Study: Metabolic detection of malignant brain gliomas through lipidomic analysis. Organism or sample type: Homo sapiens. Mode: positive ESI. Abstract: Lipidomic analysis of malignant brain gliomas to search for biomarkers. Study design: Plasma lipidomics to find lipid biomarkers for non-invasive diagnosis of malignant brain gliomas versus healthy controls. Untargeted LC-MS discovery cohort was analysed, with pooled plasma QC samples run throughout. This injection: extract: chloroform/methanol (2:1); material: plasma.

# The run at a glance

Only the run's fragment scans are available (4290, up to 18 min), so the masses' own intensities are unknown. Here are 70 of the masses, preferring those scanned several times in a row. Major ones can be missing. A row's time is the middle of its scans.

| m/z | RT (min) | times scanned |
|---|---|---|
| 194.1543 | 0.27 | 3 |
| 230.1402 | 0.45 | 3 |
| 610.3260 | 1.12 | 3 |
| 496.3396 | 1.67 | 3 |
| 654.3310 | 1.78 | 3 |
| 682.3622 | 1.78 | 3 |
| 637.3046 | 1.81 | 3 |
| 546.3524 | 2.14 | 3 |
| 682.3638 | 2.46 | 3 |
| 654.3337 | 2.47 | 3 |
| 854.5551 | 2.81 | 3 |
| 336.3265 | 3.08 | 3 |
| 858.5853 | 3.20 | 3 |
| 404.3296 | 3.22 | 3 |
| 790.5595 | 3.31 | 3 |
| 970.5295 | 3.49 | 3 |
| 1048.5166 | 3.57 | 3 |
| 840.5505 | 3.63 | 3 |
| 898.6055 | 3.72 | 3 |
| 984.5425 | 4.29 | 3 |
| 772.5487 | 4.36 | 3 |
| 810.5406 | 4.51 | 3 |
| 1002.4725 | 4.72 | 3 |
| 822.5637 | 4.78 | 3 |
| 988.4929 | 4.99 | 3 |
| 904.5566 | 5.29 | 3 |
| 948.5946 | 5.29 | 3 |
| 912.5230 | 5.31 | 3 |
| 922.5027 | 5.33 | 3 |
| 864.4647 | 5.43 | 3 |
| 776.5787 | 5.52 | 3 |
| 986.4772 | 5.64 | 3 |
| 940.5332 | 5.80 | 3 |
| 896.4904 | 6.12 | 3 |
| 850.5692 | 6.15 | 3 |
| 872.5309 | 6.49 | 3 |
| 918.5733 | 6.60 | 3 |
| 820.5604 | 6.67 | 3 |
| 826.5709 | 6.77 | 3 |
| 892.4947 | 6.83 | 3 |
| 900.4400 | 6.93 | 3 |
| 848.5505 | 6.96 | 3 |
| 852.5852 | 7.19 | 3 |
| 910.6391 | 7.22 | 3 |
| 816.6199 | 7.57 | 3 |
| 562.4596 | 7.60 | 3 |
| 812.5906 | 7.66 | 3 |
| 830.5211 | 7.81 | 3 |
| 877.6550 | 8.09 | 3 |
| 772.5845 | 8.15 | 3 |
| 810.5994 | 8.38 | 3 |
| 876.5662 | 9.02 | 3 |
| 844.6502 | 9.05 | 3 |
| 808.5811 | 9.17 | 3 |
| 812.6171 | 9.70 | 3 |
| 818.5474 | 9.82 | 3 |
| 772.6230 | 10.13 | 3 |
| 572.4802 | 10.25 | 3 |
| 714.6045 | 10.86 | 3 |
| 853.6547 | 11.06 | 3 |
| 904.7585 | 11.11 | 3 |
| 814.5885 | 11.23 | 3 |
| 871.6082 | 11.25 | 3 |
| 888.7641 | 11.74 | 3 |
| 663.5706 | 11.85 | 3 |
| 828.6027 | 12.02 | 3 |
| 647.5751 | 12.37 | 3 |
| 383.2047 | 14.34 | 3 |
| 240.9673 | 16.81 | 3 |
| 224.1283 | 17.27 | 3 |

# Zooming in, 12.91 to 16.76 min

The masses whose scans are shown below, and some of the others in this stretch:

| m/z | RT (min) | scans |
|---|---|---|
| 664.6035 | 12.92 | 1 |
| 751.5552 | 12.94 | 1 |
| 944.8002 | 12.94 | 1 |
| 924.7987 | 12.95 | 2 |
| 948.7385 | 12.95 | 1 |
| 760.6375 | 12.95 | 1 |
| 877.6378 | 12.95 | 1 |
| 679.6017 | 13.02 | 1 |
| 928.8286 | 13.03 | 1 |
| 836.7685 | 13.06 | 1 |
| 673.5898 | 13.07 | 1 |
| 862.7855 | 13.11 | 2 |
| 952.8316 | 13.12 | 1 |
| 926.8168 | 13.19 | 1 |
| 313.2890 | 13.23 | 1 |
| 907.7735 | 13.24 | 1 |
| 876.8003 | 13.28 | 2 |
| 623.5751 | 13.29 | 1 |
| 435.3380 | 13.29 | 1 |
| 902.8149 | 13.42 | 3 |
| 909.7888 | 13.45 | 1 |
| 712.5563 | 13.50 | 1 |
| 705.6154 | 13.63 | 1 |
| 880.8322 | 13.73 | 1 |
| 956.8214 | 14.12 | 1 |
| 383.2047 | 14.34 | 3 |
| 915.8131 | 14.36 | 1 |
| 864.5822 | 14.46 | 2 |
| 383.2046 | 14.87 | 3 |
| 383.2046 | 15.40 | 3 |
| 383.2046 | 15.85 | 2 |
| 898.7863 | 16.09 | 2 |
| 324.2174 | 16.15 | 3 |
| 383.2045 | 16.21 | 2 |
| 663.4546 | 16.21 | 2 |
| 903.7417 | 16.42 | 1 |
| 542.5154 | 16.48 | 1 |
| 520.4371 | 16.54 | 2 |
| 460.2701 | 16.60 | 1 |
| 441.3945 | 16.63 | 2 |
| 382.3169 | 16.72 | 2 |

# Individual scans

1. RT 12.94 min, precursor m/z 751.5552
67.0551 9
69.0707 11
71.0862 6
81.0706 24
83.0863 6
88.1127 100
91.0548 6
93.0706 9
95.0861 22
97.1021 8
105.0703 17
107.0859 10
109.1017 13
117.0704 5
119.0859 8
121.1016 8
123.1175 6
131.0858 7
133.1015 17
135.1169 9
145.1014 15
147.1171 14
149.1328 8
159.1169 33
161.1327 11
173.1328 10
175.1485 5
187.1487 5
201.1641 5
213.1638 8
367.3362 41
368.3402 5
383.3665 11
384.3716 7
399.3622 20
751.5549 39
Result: Fragments with one fitting formula: 159.1169 C12H15+, 105.0703 C8H9+, 95.0861 C7H11+, 88.1127 C5H14N+, 81.0706 C6H9+. No confident formula. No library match.

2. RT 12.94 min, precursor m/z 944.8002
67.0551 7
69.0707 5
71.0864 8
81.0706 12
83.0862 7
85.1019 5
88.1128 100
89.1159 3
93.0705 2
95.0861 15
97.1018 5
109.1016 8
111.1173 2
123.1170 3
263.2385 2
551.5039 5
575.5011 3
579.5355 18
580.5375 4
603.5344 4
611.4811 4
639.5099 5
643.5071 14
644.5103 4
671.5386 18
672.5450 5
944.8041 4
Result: Fragments with one fitting formula: 109.1016 C8H13+, 95.0861 C7H11+, 88.1128 C5H14N+, 81.0706 C6H9+, 71.0864 C5H11+. No confident formula. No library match.

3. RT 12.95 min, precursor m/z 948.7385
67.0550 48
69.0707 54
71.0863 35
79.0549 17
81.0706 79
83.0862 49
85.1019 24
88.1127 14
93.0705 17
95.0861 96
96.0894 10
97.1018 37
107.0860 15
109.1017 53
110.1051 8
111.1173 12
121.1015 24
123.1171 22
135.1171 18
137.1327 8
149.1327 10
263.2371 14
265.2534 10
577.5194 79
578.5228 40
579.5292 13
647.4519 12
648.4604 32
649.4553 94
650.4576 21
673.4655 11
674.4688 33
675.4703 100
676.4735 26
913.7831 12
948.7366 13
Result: Ion formula probably C58H103KNO6+. Another ion of the same compound would help confirm this. Confidence 0.71.

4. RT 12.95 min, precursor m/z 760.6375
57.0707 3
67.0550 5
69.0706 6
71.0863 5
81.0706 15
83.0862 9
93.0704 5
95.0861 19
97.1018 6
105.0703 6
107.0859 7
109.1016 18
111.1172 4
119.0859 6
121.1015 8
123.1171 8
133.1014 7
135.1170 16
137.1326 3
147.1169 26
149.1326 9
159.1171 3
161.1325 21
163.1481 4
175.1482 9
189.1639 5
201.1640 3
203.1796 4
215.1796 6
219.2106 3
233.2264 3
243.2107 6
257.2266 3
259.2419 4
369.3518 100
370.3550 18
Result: Fragments with one fitting formula: 161.1325 C12H17+, 147.1169 C11H15+, 135.1170 C10H15+, 109.1016 C8H13+, 95.0861 C7H11+. No confident formula. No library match.

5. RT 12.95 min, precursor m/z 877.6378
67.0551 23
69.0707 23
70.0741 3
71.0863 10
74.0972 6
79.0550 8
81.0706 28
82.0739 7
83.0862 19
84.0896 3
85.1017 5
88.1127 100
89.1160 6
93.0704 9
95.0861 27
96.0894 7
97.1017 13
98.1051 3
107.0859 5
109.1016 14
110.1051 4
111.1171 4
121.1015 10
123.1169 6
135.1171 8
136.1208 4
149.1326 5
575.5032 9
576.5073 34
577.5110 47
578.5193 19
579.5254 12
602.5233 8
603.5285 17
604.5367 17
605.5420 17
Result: Fragments with one fitting formula: 95.0861 C7H11+, 88.1127 C5H14N+, 81.0706 C6H9+, 69.0707 C5H9+, 67.0551 C5H7+. No confident formula. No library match.

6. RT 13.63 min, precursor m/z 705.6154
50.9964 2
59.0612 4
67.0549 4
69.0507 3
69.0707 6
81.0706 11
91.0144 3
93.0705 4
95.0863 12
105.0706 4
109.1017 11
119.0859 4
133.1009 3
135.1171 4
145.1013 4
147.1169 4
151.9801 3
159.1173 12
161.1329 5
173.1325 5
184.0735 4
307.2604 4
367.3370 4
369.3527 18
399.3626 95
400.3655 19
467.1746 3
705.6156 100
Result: Fragment formulas: 159.1173 C12H15+, 109.1017 C8H13+, 95.0863 C7H11+, 81.0706 C6H9+. Ion formula probably C46H82NaO3+. Confidence 0.58.

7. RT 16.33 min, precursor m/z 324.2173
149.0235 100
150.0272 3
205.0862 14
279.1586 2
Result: [M+NH4]+ of C18H26O4; a weak lead is 2-O-(3-methylbutyl) 1-O-pentyl benzene-1,2-dicarboxylate, CCCCCOC(=O)c1ccccc1C(=O)OCCC(C)C or something close to it. Confidence 0.51. Class: Benzene and substituted derivatives.

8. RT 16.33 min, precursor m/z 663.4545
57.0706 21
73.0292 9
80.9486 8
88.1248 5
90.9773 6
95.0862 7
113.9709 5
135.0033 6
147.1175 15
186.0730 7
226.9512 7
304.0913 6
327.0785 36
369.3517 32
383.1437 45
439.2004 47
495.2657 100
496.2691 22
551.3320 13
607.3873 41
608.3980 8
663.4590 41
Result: Fragments: 495.2657 C30H40O4P+, 383.1437 C22H24O4P+. [M+H]+ of C42H63O4P; probably Tris(2,4-di-tert-butylphenyl)phosphate, CC(C)(C)c1ccc(OP(=O)(Oc2ccc(C(C)(C)C)cc2C(C)(C)C)Oc2ccc(C(C)(C)C)cc2C(C)(C)C)c(C(C)(C)C)c1 or a near isomer. Confidence 0.79.
Candidates for C42H63O4P [M+H]+, with the chance of each: Tris(2,4-di-tert-butylphenyl)phosphate, CC(C)(C)c1ccc(OP(=O)(Oc2ccc(C(C)(C)C)cc2C(C)(C)C)Oc2ccc(C(C)(C)C)cc2C(C)(C)C)c(C(C)(C)C)c1 0.40; none of these 0.60

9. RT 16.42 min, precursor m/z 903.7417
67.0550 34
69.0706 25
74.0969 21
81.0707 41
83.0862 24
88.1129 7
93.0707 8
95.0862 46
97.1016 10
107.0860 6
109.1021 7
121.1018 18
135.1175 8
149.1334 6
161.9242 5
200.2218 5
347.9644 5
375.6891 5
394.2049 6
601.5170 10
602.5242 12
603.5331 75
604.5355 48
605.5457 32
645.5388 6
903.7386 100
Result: Peaks explained: 603.5331 C37H72NaO4+, 95.0862 C7H11+. Ion C57H100NaO6+, likely [M+Na]+ of C57H100O6; structure open. Confidence 0.73. Class: Glycerolipids.

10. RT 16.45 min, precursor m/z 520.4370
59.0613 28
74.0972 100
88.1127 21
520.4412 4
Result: Fragments with one fitting formula: 88.1127 C5H14N+, 74.0972 C4H12N+, 59.0613 C2H7N2+. No confident formula. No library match.

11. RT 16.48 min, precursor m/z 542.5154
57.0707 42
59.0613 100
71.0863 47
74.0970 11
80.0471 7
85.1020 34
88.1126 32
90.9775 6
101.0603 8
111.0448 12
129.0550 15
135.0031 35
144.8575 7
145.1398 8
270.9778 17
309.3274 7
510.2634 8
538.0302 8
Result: Ion formula probably C33H68NO4+. This spectrum alone may not be enough to confirm it. Confidence 0.72.

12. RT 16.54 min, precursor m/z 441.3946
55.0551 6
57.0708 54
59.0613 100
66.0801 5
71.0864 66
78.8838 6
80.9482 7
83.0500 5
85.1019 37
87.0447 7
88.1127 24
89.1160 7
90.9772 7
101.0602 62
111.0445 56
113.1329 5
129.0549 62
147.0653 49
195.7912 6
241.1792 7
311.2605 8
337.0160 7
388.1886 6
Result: Ion C27H53O4+, likely [M+H]+ of C27H52O4; structure open. Confidence 0.90.
Candidates for C27H52O4 [M+H]+, with the chance of each: CCCCCCCCCCCCCOC(=O)CCCCC(=O)OCCCCCCCC (in silico) 0.14; none of these 0.86

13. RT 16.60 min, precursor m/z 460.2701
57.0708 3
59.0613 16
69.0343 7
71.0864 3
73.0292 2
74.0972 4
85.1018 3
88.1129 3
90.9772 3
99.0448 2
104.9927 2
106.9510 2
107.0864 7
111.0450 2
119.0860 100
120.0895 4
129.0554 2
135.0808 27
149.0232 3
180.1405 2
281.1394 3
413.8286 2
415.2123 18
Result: Neutral losses: C2H7N to 415.2123. Fragments with one fitting formula: 119.0860 C9H11+, 107.0864 C8H11+, 69.0343 C4H5O+, 59.0613 C2H7N2+. Formula candidates: C27H34N5O2+ 0.16. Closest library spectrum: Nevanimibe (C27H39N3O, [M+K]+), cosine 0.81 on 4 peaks; too weak to name it.

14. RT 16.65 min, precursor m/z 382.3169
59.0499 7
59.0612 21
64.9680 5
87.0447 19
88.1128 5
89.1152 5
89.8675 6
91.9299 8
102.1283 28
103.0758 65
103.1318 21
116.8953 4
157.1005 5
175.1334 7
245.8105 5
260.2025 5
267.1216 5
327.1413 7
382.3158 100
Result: Fragments with one fitting formula: 102.1283 C6H16N+, 88.1128 C5H14N+, 87.0447 C4H7O2+, 59.0612 C2H7N2+, 59.0499 C3H7O+. Formula candidates: C20H40N5O2+ 0.17. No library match.

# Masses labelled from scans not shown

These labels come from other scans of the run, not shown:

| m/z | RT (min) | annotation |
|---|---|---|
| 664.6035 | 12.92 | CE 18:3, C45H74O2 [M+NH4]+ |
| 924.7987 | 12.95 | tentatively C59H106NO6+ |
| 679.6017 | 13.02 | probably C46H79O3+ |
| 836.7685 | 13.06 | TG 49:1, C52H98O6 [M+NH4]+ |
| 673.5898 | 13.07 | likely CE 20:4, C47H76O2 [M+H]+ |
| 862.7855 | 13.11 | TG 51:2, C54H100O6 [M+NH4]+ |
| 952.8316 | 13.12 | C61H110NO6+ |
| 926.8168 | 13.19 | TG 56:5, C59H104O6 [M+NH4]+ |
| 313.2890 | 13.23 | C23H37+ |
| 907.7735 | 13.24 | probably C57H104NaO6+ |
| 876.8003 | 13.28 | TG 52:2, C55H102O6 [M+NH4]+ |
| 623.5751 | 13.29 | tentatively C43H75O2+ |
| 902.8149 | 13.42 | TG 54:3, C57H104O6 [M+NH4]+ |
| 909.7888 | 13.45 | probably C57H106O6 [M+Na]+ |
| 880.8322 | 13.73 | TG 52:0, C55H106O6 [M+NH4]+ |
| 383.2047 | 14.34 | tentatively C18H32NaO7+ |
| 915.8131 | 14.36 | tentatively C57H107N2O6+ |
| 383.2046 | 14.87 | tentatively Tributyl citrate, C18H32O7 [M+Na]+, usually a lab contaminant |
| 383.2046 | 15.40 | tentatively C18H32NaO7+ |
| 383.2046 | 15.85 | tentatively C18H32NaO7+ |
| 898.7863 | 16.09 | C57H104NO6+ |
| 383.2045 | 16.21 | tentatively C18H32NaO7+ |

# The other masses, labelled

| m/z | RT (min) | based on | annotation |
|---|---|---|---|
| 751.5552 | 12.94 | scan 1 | unknown |
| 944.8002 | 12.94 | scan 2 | unknown |
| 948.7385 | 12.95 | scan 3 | tentatively C58H103KNO6+ |
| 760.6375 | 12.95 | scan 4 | unknown |
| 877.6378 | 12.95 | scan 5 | unknown |
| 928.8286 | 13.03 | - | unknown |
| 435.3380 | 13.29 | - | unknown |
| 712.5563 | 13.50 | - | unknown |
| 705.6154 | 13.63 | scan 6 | tentatively C46H82NaO3+ |
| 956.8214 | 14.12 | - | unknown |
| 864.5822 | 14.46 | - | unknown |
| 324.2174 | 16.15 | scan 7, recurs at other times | tentatively 2-O-(3-methylbutyl) 1-O-pentyl benzene-1,2-dicarboxylate or an isomer, C18H26O4 [M+NH4]+, usually a lab contaminant (perhaps background, or a peak's tail) |
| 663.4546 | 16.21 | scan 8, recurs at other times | likely Tris(2,4-di-tert-butylphenyl)phosphate or an isomer, C42H63O4P [M+H]+, usually a lab contaminant (perhaps background, or a peak's tail) |
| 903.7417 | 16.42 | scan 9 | probably C57H100O6 [M+Na]+ |
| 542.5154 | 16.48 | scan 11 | tentatively C33H68NO4+ |
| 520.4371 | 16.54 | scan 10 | unknown |
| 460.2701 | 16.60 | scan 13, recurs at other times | unknown (perhaps background, or a peak's tail) |
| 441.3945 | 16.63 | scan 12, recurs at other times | probably C27H52O4 [M+H]+ (perhaps background, or a peak's tail) |
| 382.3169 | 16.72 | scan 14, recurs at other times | unknown (perhaps background, or a peak's tail) |